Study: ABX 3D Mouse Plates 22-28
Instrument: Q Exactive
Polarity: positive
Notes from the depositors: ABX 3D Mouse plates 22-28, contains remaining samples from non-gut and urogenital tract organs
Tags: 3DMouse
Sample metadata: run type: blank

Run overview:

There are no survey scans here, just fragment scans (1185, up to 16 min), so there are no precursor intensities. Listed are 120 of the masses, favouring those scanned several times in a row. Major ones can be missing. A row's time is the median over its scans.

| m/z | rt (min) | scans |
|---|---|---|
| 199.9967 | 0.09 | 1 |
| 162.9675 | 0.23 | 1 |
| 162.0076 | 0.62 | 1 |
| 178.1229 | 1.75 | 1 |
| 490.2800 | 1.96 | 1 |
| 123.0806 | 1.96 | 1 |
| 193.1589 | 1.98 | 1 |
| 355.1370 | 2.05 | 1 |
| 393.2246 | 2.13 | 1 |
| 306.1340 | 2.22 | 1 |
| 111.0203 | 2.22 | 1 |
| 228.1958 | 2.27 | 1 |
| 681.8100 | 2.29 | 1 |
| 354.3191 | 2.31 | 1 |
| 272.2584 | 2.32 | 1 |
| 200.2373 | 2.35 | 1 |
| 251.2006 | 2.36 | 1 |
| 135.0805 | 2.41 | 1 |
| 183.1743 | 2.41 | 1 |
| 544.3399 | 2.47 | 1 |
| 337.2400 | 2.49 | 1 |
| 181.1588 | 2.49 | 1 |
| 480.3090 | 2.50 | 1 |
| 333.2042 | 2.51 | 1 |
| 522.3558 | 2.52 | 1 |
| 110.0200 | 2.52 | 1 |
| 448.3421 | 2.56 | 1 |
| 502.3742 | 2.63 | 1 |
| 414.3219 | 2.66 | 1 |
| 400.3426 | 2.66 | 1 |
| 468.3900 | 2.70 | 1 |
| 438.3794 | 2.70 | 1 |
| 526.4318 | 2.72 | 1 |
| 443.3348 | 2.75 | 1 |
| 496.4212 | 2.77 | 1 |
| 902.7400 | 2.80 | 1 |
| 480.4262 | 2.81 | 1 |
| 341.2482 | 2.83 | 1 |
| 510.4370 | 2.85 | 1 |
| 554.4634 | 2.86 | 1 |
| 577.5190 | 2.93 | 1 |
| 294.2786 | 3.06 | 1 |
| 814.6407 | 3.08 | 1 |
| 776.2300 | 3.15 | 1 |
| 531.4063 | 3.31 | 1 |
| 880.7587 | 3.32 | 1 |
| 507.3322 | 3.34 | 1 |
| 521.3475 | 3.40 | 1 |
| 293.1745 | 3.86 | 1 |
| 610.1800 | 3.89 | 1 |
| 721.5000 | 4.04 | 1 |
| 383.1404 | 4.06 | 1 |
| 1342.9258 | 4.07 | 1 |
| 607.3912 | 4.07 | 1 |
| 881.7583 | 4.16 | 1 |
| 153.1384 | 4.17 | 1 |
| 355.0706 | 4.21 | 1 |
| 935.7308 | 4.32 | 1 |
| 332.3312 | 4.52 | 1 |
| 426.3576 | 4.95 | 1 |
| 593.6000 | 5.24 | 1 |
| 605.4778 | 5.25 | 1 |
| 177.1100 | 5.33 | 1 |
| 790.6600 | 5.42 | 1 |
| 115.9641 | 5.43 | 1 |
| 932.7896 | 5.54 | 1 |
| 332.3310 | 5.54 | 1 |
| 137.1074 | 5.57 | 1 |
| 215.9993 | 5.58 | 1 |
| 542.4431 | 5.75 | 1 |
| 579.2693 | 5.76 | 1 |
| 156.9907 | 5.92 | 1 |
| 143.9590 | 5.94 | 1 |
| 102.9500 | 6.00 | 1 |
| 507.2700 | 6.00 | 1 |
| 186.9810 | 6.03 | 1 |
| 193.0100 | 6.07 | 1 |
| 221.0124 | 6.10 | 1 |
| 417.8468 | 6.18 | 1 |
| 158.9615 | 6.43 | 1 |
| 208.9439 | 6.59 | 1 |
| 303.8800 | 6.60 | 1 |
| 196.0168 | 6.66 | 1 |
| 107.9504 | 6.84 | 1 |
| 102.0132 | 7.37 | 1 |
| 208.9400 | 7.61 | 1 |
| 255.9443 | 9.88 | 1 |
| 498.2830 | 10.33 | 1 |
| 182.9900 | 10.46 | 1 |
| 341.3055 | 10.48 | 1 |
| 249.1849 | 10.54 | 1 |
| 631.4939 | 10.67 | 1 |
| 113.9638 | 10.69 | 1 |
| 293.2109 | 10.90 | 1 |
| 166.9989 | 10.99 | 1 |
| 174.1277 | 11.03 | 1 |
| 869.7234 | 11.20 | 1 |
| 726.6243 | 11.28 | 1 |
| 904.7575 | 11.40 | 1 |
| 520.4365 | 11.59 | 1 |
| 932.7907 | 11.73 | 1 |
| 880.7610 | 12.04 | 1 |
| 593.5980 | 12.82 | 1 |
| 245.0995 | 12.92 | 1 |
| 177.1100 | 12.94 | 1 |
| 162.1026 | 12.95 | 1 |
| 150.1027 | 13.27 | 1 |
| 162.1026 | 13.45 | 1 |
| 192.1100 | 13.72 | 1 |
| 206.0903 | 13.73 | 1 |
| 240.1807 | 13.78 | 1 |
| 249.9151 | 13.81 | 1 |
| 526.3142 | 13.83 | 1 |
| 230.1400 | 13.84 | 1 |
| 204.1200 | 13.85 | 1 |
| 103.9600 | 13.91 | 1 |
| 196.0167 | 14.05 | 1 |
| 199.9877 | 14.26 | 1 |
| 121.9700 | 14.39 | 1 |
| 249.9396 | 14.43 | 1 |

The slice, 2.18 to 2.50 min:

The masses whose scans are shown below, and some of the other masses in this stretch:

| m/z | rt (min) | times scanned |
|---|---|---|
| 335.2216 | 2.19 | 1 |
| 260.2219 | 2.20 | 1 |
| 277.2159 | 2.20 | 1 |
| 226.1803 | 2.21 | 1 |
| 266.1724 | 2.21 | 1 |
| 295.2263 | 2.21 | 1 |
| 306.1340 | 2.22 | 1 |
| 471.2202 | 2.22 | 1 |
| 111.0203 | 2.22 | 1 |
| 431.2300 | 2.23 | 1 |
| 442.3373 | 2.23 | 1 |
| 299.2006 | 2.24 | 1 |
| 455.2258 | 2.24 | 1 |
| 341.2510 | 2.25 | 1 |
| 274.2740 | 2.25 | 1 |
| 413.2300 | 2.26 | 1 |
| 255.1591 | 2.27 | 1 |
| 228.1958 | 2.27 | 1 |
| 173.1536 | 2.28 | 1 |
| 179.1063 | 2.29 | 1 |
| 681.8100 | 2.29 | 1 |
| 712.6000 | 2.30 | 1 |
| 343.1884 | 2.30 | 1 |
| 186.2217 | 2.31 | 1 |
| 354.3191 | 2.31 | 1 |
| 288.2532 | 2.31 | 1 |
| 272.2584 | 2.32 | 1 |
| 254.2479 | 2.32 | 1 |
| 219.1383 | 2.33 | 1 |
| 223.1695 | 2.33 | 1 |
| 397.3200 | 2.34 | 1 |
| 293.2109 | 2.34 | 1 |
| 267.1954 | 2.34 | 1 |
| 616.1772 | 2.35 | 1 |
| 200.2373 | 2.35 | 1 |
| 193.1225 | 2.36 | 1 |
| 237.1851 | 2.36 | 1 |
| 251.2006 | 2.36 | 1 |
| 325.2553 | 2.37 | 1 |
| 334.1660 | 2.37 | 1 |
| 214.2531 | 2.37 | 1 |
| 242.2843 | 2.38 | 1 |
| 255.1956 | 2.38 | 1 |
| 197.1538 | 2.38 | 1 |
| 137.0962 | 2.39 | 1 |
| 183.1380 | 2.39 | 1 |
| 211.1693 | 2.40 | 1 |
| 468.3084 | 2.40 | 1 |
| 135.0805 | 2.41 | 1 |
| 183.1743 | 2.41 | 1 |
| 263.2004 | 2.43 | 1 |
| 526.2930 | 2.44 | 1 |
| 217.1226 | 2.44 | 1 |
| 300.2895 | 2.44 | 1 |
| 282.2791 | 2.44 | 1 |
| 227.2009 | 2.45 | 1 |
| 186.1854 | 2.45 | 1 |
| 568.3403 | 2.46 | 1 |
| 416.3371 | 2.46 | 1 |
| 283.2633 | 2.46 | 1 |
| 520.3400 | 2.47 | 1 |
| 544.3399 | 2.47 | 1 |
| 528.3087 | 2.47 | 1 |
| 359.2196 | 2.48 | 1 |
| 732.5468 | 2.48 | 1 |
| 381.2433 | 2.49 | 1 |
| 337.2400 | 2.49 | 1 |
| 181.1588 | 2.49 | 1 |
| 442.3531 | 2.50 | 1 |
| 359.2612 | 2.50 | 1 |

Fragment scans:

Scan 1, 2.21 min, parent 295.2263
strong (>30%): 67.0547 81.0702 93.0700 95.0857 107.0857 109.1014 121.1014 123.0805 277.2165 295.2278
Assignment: The ion is C18H31O3+.

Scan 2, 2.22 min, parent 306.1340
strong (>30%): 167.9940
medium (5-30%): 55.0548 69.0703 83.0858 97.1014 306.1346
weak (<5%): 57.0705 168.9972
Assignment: Tentative composition C17H24NS2+.

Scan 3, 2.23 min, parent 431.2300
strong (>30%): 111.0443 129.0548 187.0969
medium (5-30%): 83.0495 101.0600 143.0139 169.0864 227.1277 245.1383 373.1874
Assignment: Ion C21H35O9+, likely [M+H]+ of C21H34O9; structure open.

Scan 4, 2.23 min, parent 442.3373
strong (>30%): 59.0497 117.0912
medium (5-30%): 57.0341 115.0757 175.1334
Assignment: [M+NH4]+ of C21H44O8, probably PPG (7), CC(O)COC(C)COC(C)COC(C)COC(C)COC(C)COC(C)CO. Likely class: Organooxygen compounds.
Structure candidates for C21H44O8 [M+NH4]+, most likely first: PPG (7), CC(O)COC(C)COC(C)COC(C)COC(C)COC(C)COC(C)CO (0.85) | CC(O)COCC(C)OCC(C)OCC(C)OCC(C)OCC(C)OCC(C)O (0.03) | none of these (0.12)

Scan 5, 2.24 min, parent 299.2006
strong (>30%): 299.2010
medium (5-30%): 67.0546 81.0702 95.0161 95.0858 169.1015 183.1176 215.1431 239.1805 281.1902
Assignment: The ion is C20H27O2+.

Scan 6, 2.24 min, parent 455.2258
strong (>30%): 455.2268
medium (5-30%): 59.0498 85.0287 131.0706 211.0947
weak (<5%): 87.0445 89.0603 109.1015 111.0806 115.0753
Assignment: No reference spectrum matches. No formula scored well. Fragments with one fitting formula: 131.0706 C6H11O3+, 115.0753 C6H11O2+, 109.1015 C8H13+, 85.0287 C4H5O2+, 59.0498 C3H7O+.

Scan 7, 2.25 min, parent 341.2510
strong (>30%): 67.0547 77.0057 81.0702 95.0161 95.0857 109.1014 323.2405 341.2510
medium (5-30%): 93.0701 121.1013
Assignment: Level 4: C20H37O2S+.

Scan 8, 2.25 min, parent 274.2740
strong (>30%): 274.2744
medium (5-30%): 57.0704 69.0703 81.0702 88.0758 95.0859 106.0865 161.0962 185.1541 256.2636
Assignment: The ion is C16H36NO2+.

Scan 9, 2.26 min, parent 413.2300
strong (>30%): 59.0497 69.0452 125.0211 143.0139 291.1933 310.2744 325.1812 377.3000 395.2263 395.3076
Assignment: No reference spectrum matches. No formula scored well. Fragments with one fitting formula: 69.0452 C3H5N2+, 59.0497 C3H7O+.

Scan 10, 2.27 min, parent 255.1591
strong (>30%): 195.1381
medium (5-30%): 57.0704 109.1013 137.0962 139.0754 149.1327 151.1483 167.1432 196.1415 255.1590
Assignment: The ion is C14H23O4+.

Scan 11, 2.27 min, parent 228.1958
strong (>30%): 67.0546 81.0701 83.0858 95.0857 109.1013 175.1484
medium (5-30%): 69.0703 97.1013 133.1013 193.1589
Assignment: The ion is C13H26NO2+. Likely class: Fatty Acyls.

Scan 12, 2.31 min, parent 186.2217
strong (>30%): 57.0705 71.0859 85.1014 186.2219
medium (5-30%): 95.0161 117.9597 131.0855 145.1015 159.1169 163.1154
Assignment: The ion is C12H28N+. Likely class: Organonitrogen compounds.

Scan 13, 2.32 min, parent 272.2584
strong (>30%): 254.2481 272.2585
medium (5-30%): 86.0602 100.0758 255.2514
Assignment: Ion C16H34NO2+, likely [M+H]+ of C16H33NO2; structure open.
Structure candidates for C16H33NO2 [M+H]+, most likely first: CCCCCCCCCCCCN1CCOC(O)C1 (in silico) (0.11) | none of these (0.89)

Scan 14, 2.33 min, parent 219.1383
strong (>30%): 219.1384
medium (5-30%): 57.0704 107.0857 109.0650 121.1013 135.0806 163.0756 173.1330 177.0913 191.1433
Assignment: The ion is C14H19O2+.

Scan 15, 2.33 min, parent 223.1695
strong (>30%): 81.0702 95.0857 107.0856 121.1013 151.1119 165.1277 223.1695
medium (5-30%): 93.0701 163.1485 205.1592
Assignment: The ion is C14H23O2+.

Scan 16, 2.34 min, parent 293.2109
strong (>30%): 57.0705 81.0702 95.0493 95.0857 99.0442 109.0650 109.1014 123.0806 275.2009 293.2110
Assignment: The ion is C18H29O3+. Likely class: Fatty Acyls.

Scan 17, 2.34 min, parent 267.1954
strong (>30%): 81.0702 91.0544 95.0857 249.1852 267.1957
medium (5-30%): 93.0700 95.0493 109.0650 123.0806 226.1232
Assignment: Level 3: related to FA 18:3;O, with -C2H4 (-28.0313 Da). Likely C16H26O3, observed as [M+H]+. Reads as C2H4 fewer (chain two carbons shorter). The link is tentative.

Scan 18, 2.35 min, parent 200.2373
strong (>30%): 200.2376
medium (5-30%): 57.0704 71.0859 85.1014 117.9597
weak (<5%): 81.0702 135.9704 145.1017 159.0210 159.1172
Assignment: The ion is C13H30N+.

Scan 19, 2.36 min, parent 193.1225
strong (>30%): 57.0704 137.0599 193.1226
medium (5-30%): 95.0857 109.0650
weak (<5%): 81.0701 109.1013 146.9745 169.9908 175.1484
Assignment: The ion is C12H17O2+.

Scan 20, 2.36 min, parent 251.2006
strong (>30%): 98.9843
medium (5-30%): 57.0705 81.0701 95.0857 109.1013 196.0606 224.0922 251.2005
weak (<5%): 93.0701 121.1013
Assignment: The ion is C16H27O2+. Much of the strong signal is not assigned to this ion.

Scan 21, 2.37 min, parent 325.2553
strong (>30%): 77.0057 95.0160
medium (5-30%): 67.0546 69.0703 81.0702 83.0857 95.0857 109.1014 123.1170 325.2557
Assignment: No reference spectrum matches. No formula scored well. Fragments with one fitting formula: 109.1014 C8H13+, 95.0857 C7H11+, 81.0702 C6H9+, 69.0703 C5H9+, 67.0546 C5H7+.

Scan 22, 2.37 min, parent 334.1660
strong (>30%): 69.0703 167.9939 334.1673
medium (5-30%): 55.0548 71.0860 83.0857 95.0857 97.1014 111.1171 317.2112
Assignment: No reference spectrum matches. No formula scored well. Fragments with one fitting formula: 97.1014 C7H13+, 95.0857 C7H11+, 83.0857 C6H11+, 71.0860 C5H11+, 69.0703 C5H9+.

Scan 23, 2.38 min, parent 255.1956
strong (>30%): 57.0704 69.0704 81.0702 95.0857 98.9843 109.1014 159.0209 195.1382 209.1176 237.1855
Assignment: Ion C15H27O3+, likely [M+H]+ of C15H26O3; structure open.
Structure candidates for C15H26O3 [M+H]+, most likely first: 6-Acetoxydihydrotheaspirane, CC(=O)OC1(C)CCCC(C)(C)C12CCC(C)O2 (0.15) | Oxacyclohexadecane-2,13-dione, O=C1CCCCCCCCCCC(=O)OCCC1 (0.03) | none of these (0.82)

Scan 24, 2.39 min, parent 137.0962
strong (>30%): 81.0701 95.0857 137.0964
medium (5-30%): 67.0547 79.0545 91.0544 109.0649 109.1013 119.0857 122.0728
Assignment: The ion is C9H13O+.

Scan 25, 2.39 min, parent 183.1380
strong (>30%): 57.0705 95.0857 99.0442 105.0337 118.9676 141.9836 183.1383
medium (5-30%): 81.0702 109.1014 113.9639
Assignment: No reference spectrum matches. No formula scored well. Fragments with one fitting formula: 109.1014 C8H13+, 99.0442 C5H7O2+, 95.0857 C7H11+, 81.0702 C6H9+, 57.0705 C4H9+.

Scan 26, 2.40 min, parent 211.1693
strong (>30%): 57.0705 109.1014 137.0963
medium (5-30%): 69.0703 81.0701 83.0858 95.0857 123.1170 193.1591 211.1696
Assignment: The ion is C13H23O2+.

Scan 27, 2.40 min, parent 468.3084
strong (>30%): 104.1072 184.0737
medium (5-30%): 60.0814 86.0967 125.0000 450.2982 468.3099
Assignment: Fragments are those of a lysophosphatidylcholine. Mass fits LPC 14:0, C22H46NO7P, as [M+H]+. Branching and the place of the chain on the backbone are not determined.

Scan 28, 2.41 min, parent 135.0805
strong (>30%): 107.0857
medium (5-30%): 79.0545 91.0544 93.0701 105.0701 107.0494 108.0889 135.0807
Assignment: The ion is C9H11O+. Likely class: Benzene and substituted derivatives.

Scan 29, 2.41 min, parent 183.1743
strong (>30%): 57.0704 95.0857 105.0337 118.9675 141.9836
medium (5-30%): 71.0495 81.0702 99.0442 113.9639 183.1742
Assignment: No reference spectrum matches. No formula scored well. Fragments with one fitting formula: 95.0857 C7H11+, 81.0702 C6H9+, 71.0495 C4H7O+, 57.0704 C4H9+.

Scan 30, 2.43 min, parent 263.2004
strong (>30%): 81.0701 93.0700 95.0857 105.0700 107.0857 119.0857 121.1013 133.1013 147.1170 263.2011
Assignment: The ion is C17H27O2+.

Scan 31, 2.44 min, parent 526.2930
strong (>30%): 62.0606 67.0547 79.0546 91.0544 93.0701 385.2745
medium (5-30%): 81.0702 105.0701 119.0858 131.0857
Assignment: [M+H]+ of LPE 22:6, C27H44NO7P (rule-based lipid annotation).

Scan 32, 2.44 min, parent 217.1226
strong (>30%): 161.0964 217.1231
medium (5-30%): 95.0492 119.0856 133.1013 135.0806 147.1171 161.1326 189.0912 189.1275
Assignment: The ion is C14H17O2+.

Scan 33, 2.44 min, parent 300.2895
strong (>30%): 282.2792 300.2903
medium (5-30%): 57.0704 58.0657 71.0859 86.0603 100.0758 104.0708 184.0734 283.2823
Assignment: Ion C18H38NO2+, likely [M+H]+ of C18H37NO2; structure open.

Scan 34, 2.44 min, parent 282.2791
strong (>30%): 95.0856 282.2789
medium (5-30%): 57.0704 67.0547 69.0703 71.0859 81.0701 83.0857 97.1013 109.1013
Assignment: Appears at about the same time as scan 33, and together they fit one molecule, C18H37NO2, as [M+H]+ there and [M+H-H2O]+ here. That would make the ion C18H36NO+.

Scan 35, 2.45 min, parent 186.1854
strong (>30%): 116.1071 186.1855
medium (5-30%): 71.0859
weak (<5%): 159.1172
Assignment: Ion C11H24NO+, likely [M+H]+ of C11H23NO; structure open.
Structure candidates for C11H23NO [M+H]+, most likely first: 4-methyl-N-(2-methylbutyl)pentanamide, CCC(C)CNC(=O)CCC(C)C (0.18) | CCC(C)CNC(=O)C(C)C(C)C (in silico) (0.13) | N-[(2S)-2-methylbutyl]hexanamide, CCCCCC(=O)NCC(C)CC (0.11) | N-pentylhexanamide, CCCCCNC(=O)CCCCC (0.05) | 3-methyl-N-(2-methylbutyl)pentanamide, CCC(C)CNC(=O)CC(C)CC (0.03) | none of these (0.50)

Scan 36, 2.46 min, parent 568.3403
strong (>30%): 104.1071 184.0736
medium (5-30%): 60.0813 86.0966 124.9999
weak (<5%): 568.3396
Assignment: lysophosphatidylcholine; LPC 22:6; C30H50NO7P; [M+H]+. The chain is known only by its carbons and double bonds.

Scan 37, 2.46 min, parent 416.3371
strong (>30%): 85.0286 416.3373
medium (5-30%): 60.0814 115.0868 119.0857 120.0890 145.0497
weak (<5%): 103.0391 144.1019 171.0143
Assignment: CAR 16:0;O, C23H45NO5, [M+H]+; acylcarnitine by its class-specific fragments.

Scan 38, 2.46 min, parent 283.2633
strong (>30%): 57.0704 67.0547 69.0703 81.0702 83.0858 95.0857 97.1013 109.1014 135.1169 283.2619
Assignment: Ion C18H35O2+, likely [M+H]+ of C18H34O2; structure open.

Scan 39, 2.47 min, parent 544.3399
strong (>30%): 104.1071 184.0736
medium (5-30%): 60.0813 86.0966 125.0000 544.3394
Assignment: The ion is C26H52NNaO7P+. Likely class: Glycerophospholipids. This ion alone may not settle the call.

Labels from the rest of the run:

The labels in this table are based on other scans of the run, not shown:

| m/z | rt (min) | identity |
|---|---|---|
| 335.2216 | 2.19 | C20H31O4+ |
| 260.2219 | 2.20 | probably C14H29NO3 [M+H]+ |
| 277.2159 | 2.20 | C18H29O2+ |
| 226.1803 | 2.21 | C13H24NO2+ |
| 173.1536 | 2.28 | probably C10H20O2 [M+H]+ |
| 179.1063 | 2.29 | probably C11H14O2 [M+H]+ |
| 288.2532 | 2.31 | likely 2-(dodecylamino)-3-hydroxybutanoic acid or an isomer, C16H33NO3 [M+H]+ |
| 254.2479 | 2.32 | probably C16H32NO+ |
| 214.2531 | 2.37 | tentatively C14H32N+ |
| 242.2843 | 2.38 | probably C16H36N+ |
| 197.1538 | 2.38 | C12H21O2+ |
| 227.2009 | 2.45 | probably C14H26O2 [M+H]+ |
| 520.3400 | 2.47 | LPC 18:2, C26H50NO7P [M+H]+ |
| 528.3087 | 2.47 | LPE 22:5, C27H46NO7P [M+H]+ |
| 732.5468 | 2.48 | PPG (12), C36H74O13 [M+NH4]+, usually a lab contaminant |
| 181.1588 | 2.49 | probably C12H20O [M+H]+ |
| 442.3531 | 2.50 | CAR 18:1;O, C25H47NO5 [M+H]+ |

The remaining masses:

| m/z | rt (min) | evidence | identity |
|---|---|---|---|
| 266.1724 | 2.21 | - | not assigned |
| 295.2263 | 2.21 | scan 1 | C18H31O3+ |
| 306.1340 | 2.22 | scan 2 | tentatively C17H24NS2+ |
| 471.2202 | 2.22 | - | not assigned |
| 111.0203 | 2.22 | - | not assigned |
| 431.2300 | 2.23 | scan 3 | probably C21H34O9 [M+H]+ |
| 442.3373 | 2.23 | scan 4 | likely PPG (7), C21H44O8 [M+NH4]+, usually a lab contaminant |
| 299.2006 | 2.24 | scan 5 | C20H27O2+ |
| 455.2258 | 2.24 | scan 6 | not assigned |
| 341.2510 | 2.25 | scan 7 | C20H37O2S+ |
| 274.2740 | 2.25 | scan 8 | C16H36NO2+ |
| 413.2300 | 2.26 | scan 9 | not assigned |
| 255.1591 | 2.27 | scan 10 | C14H23O4+ |
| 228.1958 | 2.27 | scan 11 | C13H26NO2+ |
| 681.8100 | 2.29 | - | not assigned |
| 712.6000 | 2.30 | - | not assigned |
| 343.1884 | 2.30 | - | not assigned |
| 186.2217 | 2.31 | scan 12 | C12H28N+ |
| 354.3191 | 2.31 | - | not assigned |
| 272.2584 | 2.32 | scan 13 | probably C16H33NO2 [M+H]+ |
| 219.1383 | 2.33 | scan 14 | C14H19O2+ |
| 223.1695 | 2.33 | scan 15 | C14H23O2+ |
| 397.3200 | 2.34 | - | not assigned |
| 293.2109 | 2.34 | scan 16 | C18H29O3+ |
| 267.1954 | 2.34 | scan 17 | probably C16H26O3 [M+H]+ |
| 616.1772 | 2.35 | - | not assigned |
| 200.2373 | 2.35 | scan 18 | probably C13H30N+ |
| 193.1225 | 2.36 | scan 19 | C12H17O2+ |
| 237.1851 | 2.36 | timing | probably [M+H-H2O]+ of the molecule that gives 255.1956 (C15H26O3) |
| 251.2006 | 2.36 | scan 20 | probably C16H27O2+ (the spectrum may be mixed) |
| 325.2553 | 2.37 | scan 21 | not assigned |
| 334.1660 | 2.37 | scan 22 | not assigned |
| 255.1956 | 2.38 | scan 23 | probably C15H26O3 [M+H]+ |
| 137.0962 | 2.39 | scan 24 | C9H13O+ |
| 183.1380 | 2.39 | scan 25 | not assigned |
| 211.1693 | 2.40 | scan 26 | C13H23O2+ |
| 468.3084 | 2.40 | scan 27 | LPC 14:0, C22H46NO7P [M+H]+ |
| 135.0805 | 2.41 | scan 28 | C9H11O+ |
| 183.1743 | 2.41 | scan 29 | not assigned |
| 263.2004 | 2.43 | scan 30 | C17H27O2+ |
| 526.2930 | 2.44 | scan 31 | LPE 22:6, C27H44NO7P [M+H]+ |
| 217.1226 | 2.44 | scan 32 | C14H17O2+ |
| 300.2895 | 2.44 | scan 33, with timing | probably [M+NH4]+ of the molecule that gives 283.2633 (C18H34O2) |
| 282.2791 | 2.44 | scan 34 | C18H36NO+ |
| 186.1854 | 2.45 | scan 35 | probably C11H23NO [M+H]+ |
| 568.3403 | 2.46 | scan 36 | LPC 22:6, C30H50NO7P [M+H]+ |
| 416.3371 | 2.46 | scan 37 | CAR 16:0;O, C23H45NO5 [M+H]+ |
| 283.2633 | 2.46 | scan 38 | probably C18H34O2 [M+H]+ |
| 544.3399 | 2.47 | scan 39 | probably C26H52NNaO7P+ |
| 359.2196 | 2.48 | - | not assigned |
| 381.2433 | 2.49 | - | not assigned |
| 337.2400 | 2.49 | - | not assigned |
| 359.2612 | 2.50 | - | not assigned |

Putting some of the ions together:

- At 2.38 min, 2 masses probably come from one molecule, C15H26O3: 255.1956 [M+H]+ and 237.1851 [M+H-H2O]+.
- At 2.46 min, 2 masses probably come from one molecule, C18H34O2: 283.2633 [M+H]+ and 300.2895 [M+NH4]+.